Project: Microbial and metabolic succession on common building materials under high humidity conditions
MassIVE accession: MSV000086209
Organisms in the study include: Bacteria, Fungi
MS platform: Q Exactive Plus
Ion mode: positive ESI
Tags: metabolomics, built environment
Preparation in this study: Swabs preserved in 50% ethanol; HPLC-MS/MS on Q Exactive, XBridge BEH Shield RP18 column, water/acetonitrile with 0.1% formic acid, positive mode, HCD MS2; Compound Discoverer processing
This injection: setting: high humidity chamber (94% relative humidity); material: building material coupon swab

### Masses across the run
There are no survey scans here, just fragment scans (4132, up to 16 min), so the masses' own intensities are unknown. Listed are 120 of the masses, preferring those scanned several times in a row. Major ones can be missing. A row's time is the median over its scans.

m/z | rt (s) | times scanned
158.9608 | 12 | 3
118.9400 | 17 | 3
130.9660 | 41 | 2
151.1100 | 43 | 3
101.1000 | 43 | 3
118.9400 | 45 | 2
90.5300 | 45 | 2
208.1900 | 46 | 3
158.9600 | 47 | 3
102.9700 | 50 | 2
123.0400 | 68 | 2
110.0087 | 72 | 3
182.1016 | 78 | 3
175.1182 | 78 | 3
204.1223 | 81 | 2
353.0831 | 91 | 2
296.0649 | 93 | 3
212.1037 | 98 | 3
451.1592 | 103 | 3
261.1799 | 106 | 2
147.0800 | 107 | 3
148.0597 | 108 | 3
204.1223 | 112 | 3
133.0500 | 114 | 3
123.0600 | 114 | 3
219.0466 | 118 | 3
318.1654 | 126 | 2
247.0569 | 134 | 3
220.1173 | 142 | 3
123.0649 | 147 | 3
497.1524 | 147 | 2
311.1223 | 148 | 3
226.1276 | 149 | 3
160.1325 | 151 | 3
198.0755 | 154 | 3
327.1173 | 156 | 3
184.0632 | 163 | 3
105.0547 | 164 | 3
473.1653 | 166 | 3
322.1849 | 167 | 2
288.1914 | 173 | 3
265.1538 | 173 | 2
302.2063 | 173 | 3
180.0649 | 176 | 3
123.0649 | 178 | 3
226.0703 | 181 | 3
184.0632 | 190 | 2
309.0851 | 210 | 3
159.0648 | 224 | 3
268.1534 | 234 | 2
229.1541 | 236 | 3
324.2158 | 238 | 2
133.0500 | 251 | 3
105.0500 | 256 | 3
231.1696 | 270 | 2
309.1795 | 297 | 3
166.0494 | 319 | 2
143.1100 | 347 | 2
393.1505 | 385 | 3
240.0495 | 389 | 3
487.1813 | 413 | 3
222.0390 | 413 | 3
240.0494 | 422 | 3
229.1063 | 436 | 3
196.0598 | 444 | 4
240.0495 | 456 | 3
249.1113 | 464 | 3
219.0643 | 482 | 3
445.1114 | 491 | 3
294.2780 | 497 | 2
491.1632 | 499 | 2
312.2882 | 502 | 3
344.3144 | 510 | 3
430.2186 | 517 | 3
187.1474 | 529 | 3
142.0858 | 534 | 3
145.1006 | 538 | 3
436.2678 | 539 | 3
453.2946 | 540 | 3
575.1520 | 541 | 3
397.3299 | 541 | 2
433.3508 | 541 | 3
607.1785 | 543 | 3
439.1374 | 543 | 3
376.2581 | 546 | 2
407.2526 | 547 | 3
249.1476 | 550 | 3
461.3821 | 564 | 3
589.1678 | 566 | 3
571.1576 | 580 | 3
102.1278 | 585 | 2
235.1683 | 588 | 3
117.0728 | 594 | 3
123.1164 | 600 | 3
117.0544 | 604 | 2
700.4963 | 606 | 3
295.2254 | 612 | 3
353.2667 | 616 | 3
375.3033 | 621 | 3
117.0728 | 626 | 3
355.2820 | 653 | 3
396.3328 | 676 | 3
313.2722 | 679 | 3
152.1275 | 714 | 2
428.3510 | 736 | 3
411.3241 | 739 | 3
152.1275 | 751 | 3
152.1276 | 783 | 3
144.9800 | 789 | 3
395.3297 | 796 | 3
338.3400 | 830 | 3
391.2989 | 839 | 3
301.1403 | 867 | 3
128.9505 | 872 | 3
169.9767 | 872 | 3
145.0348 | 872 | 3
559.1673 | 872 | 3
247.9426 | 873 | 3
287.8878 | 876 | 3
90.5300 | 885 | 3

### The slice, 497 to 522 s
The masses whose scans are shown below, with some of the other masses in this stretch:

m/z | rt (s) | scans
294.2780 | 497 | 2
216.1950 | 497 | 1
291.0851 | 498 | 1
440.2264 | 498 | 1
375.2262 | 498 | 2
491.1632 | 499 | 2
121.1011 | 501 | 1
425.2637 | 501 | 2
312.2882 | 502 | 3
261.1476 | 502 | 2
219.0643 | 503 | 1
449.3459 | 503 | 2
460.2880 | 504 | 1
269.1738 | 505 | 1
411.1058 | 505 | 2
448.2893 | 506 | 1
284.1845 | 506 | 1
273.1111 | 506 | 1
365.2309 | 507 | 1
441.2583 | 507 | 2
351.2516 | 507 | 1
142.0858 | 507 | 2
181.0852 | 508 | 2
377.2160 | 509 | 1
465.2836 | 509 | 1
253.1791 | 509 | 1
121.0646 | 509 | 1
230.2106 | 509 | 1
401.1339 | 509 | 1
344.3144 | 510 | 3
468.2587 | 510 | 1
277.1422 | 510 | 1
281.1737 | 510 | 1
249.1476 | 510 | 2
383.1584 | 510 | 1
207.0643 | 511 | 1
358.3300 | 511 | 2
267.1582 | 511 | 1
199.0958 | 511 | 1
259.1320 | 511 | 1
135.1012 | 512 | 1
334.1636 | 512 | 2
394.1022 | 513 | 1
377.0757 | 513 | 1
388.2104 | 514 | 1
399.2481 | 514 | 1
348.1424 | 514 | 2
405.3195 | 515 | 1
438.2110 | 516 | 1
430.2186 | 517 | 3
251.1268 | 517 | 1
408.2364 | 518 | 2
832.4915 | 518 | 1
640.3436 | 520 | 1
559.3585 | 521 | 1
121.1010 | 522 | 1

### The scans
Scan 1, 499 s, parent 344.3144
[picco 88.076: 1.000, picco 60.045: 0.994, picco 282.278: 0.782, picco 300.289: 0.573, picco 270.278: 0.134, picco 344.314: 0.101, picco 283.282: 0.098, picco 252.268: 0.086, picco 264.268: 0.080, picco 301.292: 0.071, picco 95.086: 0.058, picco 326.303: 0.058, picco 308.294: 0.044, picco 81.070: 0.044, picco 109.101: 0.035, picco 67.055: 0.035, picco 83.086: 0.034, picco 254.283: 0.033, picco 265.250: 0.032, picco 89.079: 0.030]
Ion C20H42NO3+, likely [M+H]+ of C20H41NO3; structure open. (p = 0.70).
Assigned peaks:
- 344.314 C20H42NO3+ (precursor)
- 308.294 C20H38NO+ (loss of 2 H2O)
- 300.289 C18H38NO2+ (loss of C2H4O)
- 282.278 C18H36NO+ (loss of C2H6O2)
- 270.278 C17H36NO+ (loss of C3H6O2)
- 264.268 C18H34N+
- 252.268 C17H34N+ (loss of C3H8O3)
- 95.086 C7H11+
- 88.076 C4H10NO+
- 81.070 C6H9+
- 60.045 C2H6NO+
Structure candidates for C20H41NO3 [M+H]+, most likely first:
- 4-(hydroxymethyl)-2-methyl-6-tetradecyl-1,3-oxazinan-5-ol, CCCCCCCCCCCCCCC1OC(C)NC(CO)C1O (39%)
- something else (61%)

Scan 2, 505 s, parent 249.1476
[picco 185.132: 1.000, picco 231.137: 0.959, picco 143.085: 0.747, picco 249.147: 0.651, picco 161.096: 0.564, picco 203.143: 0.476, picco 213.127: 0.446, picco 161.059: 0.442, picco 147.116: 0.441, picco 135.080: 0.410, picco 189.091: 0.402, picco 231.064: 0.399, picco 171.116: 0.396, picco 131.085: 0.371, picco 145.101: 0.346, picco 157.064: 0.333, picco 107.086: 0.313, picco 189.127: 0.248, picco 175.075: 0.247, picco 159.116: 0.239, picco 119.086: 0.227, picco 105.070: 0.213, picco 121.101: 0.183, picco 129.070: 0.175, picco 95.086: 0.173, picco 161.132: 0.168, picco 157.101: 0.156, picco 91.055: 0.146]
Ion formula C15H21O3+; adduct and structure open. (p = 1.00). Class: Prenol lipids. Possibly formed in the source.
Assigned peaks:
- 249.147 C15H21O3+ (precursor)
- 231.137 C15H19O2+ (loss of H2O)
- 213.127 C15H17O+ (loss of 2 H2O)
- 203.143 C14H19O+ (loss of CH2O2)
- 189.127 C13H17O+ (loss of C2H4O2)
- 189.091 C12H13O2+ (loss of C3H8O)
- 185.132 C14H17+ (loss of CH2O2 + H2O)
- 175.075 C11H11O2+ (loss of C4H10O)
- 171.116 C13H15+ (loss of C2H6O3)
- 161.132 C12H17+ (loss of C3H4O3)
- 161.096 C11H13O+ (loss of C4H8O2)
- 161.059 C10H9O2+ (loss of C5H12O)
- 159.116 C12H15+ (loss of C3H6O3)
- 157.101 C12H13+ (loss of C3H8O3)
- 147.116 C11H15+ (loss of C4H6O3)
- 145.101 C11H13+ (loss of C4H8O3)
- 143.085 C11H11+ (loss of C4H10O3)
- 135.080 C9H11O+ (loss of C6H10O2)
- 131.085 C10H11+ (loss of C5H10O3)
- 129.070 C10H9+ (loss of C5H12O3)
- 121.101 C9H13+ (loss of C6H8O3)
- 119.086 C9H11+ (loss of C6H10O3)
- 107.086 C8H11+ (loss of C7H10O3)
- 105.070 C8H9+ (loss of C7H12O3)
- 95.086 C7H11+ (loss of C8H10O3)
- 91.055 C7H7+ (loss of C8H14O3)

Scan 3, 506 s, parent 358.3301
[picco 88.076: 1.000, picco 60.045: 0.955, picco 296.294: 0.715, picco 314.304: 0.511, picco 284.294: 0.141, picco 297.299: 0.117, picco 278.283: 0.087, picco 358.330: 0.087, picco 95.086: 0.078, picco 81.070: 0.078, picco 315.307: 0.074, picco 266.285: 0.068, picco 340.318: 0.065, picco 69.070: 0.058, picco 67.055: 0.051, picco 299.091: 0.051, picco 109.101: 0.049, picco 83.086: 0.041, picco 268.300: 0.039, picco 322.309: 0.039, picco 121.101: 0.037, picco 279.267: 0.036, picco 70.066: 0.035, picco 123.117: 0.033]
Ion formula C21H44NO3+; adduct and structure open. (p = 0.99).
Assigned peaks:
- 358.330 C21H44NO3+ (precursor)
- 314.304 C19H40NO2+ (loss of C2H4O)
- 296.294 C19H38NO+ (loss of C2H6O2)
- 284.294 C18H38NO+ (loss of C3H6O2)
- 278.283 C19H36N+
- 266.285 C18H36N+ (loss of C3H8O3)
- 109.101 C8H13+
- 95.086 C7H11+
- 88.076 C4H10NO+
- 83.086 C6H11+
- 81.070 C6H9+
- 69.070 C5H9+
- 67.055 C5H7+
- 60.045 C2H6NO+

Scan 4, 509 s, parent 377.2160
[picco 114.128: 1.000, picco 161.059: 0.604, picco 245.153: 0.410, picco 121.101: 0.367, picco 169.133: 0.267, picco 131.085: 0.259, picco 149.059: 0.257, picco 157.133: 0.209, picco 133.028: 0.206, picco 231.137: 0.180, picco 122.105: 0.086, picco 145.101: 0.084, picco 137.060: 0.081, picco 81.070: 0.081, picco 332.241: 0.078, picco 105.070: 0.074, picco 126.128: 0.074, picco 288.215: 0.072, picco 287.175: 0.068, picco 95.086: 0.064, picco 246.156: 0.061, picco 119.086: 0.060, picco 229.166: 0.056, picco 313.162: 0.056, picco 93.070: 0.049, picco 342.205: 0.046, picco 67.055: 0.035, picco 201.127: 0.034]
Fragments with one fitting formula: 145.101 C11H13+, 131.085 C10H11+, 126.128 C8H16N+, 121.101 C9H13+, 119.086 C9H11+, 114.128 C7H16N+, 105.070 C8H9+, 95.086 C7H11+, 81.070 C6H9+.

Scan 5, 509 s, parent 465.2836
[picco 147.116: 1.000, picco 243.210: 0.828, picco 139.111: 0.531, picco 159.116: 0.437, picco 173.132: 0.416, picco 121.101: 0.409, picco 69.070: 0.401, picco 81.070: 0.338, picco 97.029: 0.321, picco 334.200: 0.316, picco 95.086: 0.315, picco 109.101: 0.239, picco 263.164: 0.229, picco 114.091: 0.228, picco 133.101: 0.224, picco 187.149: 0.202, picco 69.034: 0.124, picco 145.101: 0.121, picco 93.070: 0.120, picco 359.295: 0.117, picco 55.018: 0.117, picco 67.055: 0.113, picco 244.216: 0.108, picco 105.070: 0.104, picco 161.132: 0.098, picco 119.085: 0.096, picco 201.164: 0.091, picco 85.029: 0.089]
Tentative composition C26H41O7+. (p = 0.57).
Assigned peaks:
- 359.295 C24H39O2+ (loss of C2H2O5)
- 263.164 C16H23O3+
- 243.210 C18H27+
- 201.164 C15H21+
- 187.149 C14H19+
- 173.132 C13H17+
- 161.132 C12H17+
- 159.116 C12H15+
- 147.116 C11H15+
- 145.101 C11H13+
- 139.111 C9H15O+
- 133.101 C10H13+
- 121.101 C9H13+
- 119.085 C9H11+
- 109.101 C8H13+
- 105.070 C8H9+
- 97.029 C5H5O2+
- 95.086 C7H11+
- 93.070 C7H9+
- 85.029 C4H5O2+
- 81.070 C6H9+
- 69.070 C5H9+
- 69.034 C4H5O+
- 67.055 C5H7+
- 55.018 C3H3O+

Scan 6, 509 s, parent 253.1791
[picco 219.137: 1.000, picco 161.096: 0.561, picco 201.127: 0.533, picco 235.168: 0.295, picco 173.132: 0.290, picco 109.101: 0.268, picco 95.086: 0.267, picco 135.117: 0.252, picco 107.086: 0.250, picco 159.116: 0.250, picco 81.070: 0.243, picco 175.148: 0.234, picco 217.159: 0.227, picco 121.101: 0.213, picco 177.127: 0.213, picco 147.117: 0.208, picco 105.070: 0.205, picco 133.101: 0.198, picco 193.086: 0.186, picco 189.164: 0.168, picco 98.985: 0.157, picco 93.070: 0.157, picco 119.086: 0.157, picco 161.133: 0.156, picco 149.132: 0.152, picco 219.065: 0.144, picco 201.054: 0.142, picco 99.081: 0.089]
Ion C15H25O3+, likely [M+H]+ of C15H24O3; structure open. (p = 0.96).
Assigned peaks:
- 235.168 C15H23O2+ (loss of H2O)
- 219.137 C14H19O2+
- 217.159 C15H21O+ (loss of 2 H2O)
- 201.127 C14H17O+
- 189.164 C14H21+ (loss of CH2O2 + H2O)
- 177.127 C12H17O+ (loss of C3H8O2)
- 175.148 C13H19+ (loss of C2H6O3)
- 173.132 C13H17+
- 161.133 C12H17+ (loss of C3H8O3)
- 159.116 C12H15+
- 149.132 C11H17+ (loss of C4H8O3)
- 147.117 C11H15+ (loss of C4H10O3)
- 135.117 C10H15+ (loss of C5H10O3)
- 133.101 C10H13+ (loss of C5H12O3)
- 121.101 C9H13+ (loss of C6H12O3)
- 119.086 C9H11+ (loss of C6H14O3)
- 109.101 C8H13+ (loss of C7H12O3)
- 107.086 C8H11+ (loss of C7H14O3)
- 105.070 C8H9+ (loss of C7H16O3)
- 99.081 C6H11O+ (loss of C9H14O2)
- 95.086 C7H11+ (loss of C8H14O3)
- 93.070 C7H9+ (loss of C8H16O3)
- 81.070 C6H9+ (loss of C9H16O3)

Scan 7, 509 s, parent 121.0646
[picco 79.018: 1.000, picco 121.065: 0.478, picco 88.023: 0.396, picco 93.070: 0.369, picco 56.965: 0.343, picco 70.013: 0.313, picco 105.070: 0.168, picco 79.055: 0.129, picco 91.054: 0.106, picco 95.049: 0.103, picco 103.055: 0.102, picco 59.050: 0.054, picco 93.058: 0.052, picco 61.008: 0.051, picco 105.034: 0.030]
Ion formula C8H9O+; adduct and structure open. (p = 0.97).
Assigned peaks:
- 121.065 C8H9O+ (precursor)
- 103.055 C8H7+ (loss of H2O)
- 95.049 C6H7O+ (loss of C2H2)
- 93.070 C7H9+ (loss of CO)
- 91.054 C7H7+ (loss of CH2O)
- 79.055 C6H7+ (loss of C2H2O)
- 79.018 C5H3O+ (loss of C3H6)

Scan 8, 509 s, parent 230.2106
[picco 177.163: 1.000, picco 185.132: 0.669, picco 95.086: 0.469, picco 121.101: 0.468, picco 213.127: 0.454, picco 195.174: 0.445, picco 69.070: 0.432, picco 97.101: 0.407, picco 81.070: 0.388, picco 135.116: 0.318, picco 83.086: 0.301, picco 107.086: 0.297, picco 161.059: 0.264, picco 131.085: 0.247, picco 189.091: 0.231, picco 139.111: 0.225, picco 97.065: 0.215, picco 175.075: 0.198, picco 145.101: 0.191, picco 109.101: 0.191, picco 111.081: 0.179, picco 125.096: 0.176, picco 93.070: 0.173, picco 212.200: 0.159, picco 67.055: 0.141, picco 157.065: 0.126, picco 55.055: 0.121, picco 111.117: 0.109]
Ion C13H28NO2+, likely [M+NH4]+ of C13H24O2; structure open. (p = 0.91).
Assigned peaks:
- 212.200 C13H26NO+ (loss of H2O)
- 195.174 C13H23O+ (loss of H2O + NH3)
- 177.163 C13H21+ (loss of 2 H2O + NH3)
- 135.116 C10H15+
- 125.096 C8H13O+
- 121.101 C9H13+
- 111.117 C8H15+ (loss of C5H13NO2)
- 111.081 C7H11O+
- 109.101 C8H13+
- 107.086 C8H11+
- 97.101 C7H13+ (loss of C6H15NO2)
- 97.065 C6H9O+
- 95.086 C7H11+
- 93.070 C7H9+
- 83.086 C6H11+ (loss of C7H17NO2)
- 81.070 C6H9+
- 69.070 C5H9+ (loss of C8H19NO2)
- 67.055 C5H7+
- 55.055 C4H7+ (loss of C9H21NO2)

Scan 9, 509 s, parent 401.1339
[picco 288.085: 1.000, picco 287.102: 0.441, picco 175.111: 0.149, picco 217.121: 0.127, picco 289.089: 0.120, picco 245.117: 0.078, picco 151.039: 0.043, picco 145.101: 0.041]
Formula candidates: C20H21N2O7+, score 0.22.

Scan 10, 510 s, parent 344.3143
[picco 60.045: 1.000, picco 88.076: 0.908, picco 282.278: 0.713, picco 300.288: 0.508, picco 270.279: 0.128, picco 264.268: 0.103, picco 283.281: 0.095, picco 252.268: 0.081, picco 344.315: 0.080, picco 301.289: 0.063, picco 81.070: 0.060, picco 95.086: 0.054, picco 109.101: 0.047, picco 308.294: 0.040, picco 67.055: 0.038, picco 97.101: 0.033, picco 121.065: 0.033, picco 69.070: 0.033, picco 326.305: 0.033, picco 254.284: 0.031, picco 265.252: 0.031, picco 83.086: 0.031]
Ion C20H42NO3+, likely [M+H]+ of C20H41NO3; structure open. (p = 0.70).
Assigned peaks:
- 344.315 C20H42NO3+ (precursor)
- 300.288 C18H38NO2+ (loss of C2H4O)
- 282.278 C18H36NO+ (loss of C2H6O2)
- 270.279 C17H36NO+ (loss of C3H6O2)
- 264.268 C18H34N+
- 252.268 C17H34N+ (loss of C3H8O3)
- 109.101 C8H13+
- 95.086 C7H11+
- 88.076 C4H10NO+
- 81.070 C6H9+
- 60.045 C2H6NO+
Structure candidates for C20H41NO3 [M+H]+, most likely first:
- 4-(hydroxymethyl)-2-methyl-6-tetradecyl-1,3-oxazinan-5-ol, CCCCCCCCCCCCCCC1OC(C)NC(CO)C1O (39%)
- something else (61%)

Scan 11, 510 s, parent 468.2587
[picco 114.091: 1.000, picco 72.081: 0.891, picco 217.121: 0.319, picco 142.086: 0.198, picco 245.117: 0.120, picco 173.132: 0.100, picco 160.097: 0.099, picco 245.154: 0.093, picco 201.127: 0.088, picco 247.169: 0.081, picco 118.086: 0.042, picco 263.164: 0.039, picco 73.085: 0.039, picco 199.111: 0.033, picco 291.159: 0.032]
Tentative composition C25H34N5O4+. (p = 0.59).
Assigned peaks:
- 247.169 C16H23O2+
- 245.154 C16H21O2+
- 245.117 C15H17O3+
- 217.121 C14H17O2+
- 201.127 C14H17O+
- 173.132 C13H17+
- 160.097 C7H14NO3+
- 142.086 C7H12NO2+
- 118.086 C5H12NO2+
- 114.091 C6H12NO+
- 72.081 C4H10N+

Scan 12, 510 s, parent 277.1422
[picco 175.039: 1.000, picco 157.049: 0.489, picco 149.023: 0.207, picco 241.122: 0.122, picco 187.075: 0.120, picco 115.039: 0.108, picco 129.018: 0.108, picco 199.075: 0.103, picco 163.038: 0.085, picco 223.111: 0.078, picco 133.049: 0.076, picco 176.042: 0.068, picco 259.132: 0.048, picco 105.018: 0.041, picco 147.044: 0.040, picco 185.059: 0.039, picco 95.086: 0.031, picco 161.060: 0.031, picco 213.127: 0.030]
Ion formula C16H21O4+; adduct and structure open. (p = 1.00).
Assigned peaks:
- 259.132 C16H19O3+ (loss of H2O)
- 241.122 C16H17O2+ (loss of 2 H2O)
- 223.111 C16H15O+ (loss of 3 H2O)
- 199.075 C13H11O2+
- 187.075 C12H11O2+ (loss of C4H10O2)
- 175.039 C10H7O3+ (loss of C6H14O)
- 163.038 C9H7O3+ (loss of C7H14O)
- 157.049 C7H9O4+ (loss of C9H12)
- 149.023 C8H5O3+ (loss of C8H16O)
- 147.044 C9H7O2+ (loss of C7H14O2)
- 133.049 C5H9O4+ (loss of C11H12)
- 129.018 C5H5O4+ (loss of C11H16)
- 115.039 C5H7O3+ (loss of C11H14O)
- 105.018 C3H5O4+ (loss of C13H16)

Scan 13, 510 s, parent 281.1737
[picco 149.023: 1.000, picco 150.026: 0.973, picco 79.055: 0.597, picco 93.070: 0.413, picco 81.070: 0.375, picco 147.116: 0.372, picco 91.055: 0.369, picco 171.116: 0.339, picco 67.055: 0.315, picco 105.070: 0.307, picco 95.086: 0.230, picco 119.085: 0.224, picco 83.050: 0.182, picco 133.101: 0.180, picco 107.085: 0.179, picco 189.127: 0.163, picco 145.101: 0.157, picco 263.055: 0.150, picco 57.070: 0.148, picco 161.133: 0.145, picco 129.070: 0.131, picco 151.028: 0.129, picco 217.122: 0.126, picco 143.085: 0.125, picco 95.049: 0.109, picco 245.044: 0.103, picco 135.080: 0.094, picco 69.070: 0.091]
Ion C16H25O4+, likely [M+H]+ of C16H24O4; structure open. (p = 0.90).
Assigned peaks:
- 217.122 C14H17O2+
- 189.127 C13H17O+ (loss of C3H8O3)
- 171.116 C13H15+
- 161.133 C12H17+ (loss of C4H8O4)
- 149.023 C8H5O3+
- 147.116 C11H15+ (loss of C5H10O4)
- 145.101 C11H13+ (loss of C5H12O4)
- 143.085 C11H11+
- 135.080 C9H11O+ (loss of C7H14O3)
- 133.101 C10H13+ (loss of C6H12O4)
- 129.070 C10H9+
- 119.085 C9H11+ (loss of C7H14O4)
- 107.085 C8H11+ (loss of C8H14O4)
- 105.070 C8H9+ (loss of C8H16O4)
- 95.086 C7H11+ (loss of C9H14O4)
- 95.049 C6H7O+ (loss of C10H18O3)
- 93.070 C7H9+ (loss of C9H16O4)
- 91.055 C7H7+ (loss of C9H18O4)
- 83.050 C5H7O+ (loss of C11H18O3)
- 81.070 C6H9+
- 79.055 C6H7+
- 69.070 C5H9+
- 67.055 C5H7+
- 57.070 C4H9+

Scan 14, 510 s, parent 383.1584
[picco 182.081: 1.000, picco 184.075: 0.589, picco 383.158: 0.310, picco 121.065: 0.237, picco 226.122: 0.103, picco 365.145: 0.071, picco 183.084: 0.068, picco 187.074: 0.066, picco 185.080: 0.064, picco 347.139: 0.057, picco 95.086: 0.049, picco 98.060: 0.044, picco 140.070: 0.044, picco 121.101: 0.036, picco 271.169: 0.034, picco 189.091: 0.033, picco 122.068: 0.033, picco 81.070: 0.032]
C21H23N2O5+ fits the precursor's mass; [M+H]+ of C21H22N2O5. Structure not assigned.
Assigned peaks:
- 383.158 C21H23N2O5+ (precursor)
- 347.139 C21H19N2O3+ (loss of 2 H2O)
- 226.122 C15H16NO+ (loss of C6H7NO4)
- 187.074 C12H11O2+ (loss of C9H12N2O3)
- 184.075 C12H10NO+ (loss of C9H13NO4)
- 182.081 C9H12NO3+
- 140.070 C7H10NO2+
- 121.065 C8H9O+
- 98.060 C5H8NO+
- 95.086 C7H11+

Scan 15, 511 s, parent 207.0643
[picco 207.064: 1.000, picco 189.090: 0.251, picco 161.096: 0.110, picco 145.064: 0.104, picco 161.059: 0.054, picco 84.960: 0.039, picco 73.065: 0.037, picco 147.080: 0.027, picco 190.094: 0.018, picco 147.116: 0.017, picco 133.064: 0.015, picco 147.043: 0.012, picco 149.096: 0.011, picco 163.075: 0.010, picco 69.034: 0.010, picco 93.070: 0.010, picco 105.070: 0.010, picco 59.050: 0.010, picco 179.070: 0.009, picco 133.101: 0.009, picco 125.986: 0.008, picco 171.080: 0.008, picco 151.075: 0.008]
Ion formula C11H11O4+; adduct and structure open.

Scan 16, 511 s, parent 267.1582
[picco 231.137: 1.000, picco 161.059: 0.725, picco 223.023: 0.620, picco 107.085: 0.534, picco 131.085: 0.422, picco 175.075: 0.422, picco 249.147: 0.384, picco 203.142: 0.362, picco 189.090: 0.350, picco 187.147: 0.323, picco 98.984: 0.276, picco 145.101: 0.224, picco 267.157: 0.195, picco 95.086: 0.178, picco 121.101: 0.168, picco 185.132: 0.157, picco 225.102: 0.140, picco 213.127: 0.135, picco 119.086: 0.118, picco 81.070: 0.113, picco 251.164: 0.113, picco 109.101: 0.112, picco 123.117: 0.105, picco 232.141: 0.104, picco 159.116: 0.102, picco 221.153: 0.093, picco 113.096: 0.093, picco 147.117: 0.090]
Ion C15H23O4+, likely [M+H]+ of C15H22O4; structure open. (p = 0.95).
Assigned peaks:
- 267.157 C15H23O4+ (precursor)
- 231.137 C15H19O2+ (loss of 2 H2O)
- 221.153 C14H21O2+ (loss of CH2O2)
- 213.127 C15H17O+ (loss of 3 H2O)
- 203.142 C14H19O+ (loss of CH2O2 + H2O)
- 189.090 C12H13O2+
- 187.147 C14H19+ (loss of CH4O4)
- 185.132 C14H17+
- 159.116 C12H15+ (loss of C3H8O4)
- 147.117 C11H15+ (loss of C4H8O4)
- 145.101 C11H13+ (loss of C4H10O4)
- 131.085 C10H11+ (loss of C5H12O4)
- 123.117 C9H15+ (loss of C6H8O4)
- 121.101 C9H13+ (loss of C6H10O4)
- 119.086 C9H11+ (loss of C6H12O4)
- 113.096 C7H13O+ (loss of C8H10O3)
- 109.101 C8H13+ (loss of C7H10O4)
- 107.085 C8H11+ (loss of C7H12O4)
- 95.086 C7H11+ (loss of C8H12O4)
- 81.070 C6H9+ (loss of C9H14O4)

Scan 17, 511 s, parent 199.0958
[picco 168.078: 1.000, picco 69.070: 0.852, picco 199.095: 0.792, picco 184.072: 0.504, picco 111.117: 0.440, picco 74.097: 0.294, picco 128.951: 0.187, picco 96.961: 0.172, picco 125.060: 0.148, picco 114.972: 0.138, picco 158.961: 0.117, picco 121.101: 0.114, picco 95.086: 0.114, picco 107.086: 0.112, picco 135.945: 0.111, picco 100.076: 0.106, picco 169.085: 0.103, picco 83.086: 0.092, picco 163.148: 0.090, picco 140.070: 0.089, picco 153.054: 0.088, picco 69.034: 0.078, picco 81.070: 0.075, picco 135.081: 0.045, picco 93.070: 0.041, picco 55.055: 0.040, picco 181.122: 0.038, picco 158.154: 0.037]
Fragments with one fitting formula: 153.054 C8H9O3+, 140.070 C7H10NO2+, 125.060 C7H9O2+, 121.101 C9H13+, 111.117 C8H15+, 107.086 C8H11+, 95.086 C7H11+, 83.086 C6H11+, 81.070 C6H9+, 69.070 C5H9+, 69.034 C4H5O+.

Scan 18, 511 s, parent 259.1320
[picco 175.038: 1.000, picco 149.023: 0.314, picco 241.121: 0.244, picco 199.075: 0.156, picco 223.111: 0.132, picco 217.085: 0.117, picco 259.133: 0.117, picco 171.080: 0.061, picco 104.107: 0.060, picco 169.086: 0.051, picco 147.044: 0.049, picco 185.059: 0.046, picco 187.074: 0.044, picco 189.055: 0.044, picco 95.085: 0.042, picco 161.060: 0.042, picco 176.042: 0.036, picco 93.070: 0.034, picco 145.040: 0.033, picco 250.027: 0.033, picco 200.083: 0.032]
Ion formula C16H19O3+; adduct and structure open. (p = 0.99).
Assigned peaks:
- 259.133 C16H19O3+ (precursor)
- 223.111 C16H15O+ (loss of 2 H2O)
- 217.085 C13H13O3+ (loss of C3H6)
- 199.075 C13H11O2+ (loss of C3H8O)
- 189.055 C11H9O3+ (loss of C5H10)
- 185.059 C12H9O2+ (loss of C4H10O)
- 175.038 C10H7O3+ (loss of C6H12)
- 171.080 C12H11O+ (loss of C4H8O2)
- 169.086 C9H13O3+ (loss of C7H6)
- 161.060 C10H9O2+ (loss of C6H10O)
- 149.023 C8H5O3+ (loss of C8H14)
- 147.044 C9H7O2+ (loss of C7H12O)
- 95.085 C7H11+ (loss of C9H8O3)

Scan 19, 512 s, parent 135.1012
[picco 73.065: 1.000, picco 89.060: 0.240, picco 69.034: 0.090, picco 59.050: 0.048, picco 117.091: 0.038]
[M+H]+ of C6H14O3, probably 2-(2-Ethoxyethoxy)ethanol, CCOCCOCCO. (p = 0.80).
Assigned peaks:
- 89.060 C4H9O2+ (loss of C2H6O)
- 73.065 C4H9O+ from *CCOCC
- 69.034 C4H5O+
- 59.050 C3H7O+ (loss of C3H8O2)
Structure candidates for C6H14O3 [M+H]+, most likely first:
- 2-(2-Ethoxyethoxy)ethanol, CCOCCOCCO (80%)
- something else (20%)

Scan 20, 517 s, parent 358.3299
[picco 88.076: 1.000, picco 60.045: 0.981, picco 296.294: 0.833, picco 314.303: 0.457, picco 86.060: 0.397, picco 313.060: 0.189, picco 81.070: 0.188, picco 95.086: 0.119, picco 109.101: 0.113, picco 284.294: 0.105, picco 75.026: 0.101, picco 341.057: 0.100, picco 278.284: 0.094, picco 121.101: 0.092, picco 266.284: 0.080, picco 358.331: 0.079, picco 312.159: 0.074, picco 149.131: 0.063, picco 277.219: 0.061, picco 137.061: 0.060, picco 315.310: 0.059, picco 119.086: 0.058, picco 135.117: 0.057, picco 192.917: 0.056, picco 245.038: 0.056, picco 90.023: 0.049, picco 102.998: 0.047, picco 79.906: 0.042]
Ion formula C21H44NO3+; adduct and structure open. (p = 0.99).
Assigned peaks:
- 358.331 C21H44NO3+ (precursor)
- 296.294 C19H38NO+ (loss of C2H6O2)
- 284.294 C18H38NO+ (loss of C3H6O2)
- 278.284 C19H36N+
- 266.284 C18H36N+ (loss of C3H8O3)
- 149.131 C11H17+
- 135.117 C10H15+
- 121.101 C9H13+
- 119.086 C9H11+
- 109.101 C8H13+
- 95.086 C7H11+
- 88.076 C4H10NO+
- 86.060 C4H8NO+
- 81.070 C6H9+
- 60.045 C2H6NO+

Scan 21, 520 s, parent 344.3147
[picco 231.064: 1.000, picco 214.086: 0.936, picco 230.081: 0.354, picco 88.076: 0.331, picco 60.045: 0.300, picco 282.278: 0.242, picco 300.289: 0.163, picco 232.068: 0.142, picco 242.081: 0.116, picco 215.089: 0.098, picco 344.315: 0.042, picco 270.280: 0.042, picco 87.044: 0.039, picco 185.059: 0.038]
Ion formula C20H42NO3+; adduct and structure open. Much of the strong signal is not assigned to this ion.

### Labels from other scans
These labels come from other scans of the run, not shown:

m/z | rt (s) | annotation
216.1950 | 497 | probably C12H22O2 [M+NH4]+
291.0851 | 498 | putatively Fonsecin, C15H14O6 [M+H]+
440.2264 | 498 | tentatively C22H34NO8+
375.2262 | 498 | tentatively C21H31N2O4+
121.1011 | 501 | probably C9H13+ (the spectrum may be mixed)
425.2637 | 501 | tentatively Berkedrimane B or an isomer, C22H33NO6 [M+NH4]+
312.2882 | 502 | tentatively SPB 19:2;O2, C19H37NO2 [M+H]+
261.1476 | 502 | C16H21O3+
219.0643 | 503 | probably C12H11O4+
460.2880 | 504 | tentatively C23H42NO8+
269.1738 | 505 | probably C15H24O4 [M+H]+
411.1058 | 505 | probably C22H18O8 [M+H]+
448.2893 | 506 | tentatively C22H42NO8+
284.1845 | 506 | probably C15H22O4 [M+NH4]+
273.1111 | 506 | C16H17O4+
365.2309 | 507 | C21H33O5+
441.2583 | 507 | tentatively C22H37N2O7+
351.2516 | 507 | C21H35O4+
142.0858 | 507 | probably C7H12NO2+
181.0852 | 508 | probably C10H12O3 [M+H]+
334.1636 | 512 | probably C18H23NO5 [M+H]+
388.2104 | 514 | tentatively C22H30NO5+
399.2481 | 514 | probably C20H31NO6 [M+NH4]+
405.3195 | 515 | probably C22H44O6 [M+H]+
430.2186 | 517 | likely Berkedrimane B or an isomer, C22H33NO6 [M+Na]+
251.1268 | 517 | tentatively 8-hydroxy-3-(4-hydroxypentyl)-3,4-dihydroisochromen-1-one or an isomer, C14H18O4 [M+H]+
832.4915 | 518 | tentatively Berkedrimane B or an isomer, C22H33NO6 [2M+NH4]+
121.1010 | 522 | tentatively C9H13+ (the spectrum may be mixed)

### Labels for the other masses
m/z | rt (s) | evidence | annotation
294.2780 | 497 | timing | probably [M+H-H2O]+ of the molecule that gives 312.2882 (tentatively SPB 19:2;O2)
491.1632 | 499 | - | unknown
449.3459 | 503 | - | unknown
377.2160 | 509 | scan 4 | unknown
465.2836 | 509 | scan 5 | tentatively C26H41O7+
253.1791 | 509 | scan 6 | probably C15H24O3 [M+H]+
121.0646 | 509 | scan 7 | C8H9O+
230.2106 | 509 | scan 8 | probably C13H24O2 [M+NH4]+
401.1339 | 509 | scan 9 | unknown
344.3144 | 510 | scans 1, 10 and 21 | probably C20H41NO3 [M+H]+
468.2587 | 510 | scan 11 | tentatively C25H34N5O4+
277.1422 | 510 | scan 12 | C16H21O4+
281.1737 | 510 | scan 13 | probably C16H24O4 [M+H]+
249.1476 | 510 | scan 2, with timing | probably [M+H-H2O]+ of the molecule that gives 267.1582 (C15H22O4)
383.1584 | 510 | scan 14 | probably C21H22N2O5 [M+H]+
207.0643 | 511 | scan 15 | probably C11H11O4+
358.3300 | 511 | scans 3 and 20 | C21H44NO3+
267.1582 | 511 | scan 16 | probably C15H22O4 [M+H]+
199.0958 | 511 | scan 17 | unknown
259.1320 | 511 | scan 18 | C16H19O3+
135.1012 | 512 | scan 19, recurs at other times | likely 2-(2-Ethoxyethoxy)ethanol, C6H14O3 [M+H]+, usually a lab contaminant (perhaps background, or a peak's tail)
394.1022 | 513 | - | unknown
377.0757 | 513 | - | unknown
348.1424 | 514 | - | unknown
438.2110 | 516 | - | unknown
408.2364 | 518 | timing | probably [M+H]+ of the molecule that gives 430.2186 (likely Berkedrimane B or an isomer)
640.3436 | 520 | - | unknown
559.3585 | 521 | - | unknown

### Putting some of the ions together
- At 502 s, 2 masses probably come from one molecule, tentatively SPB 19:2;O2 (C19H37NO2): 312.2882 [M+H]+ and 294.2780 [M+H-H2O]+.
- At 511 s, 2 masses probably come from one molecule, C15H22O4: 267.1582 [M+H]+ and 249.1476 [M+H-H2O]+.
- At 517 s, 2 masses probably come from one molecule, likely Berkedrimane B or an isomer (C22H33NO6): 430.2186 [M+Na]+ and 408.2364 [M+H]+.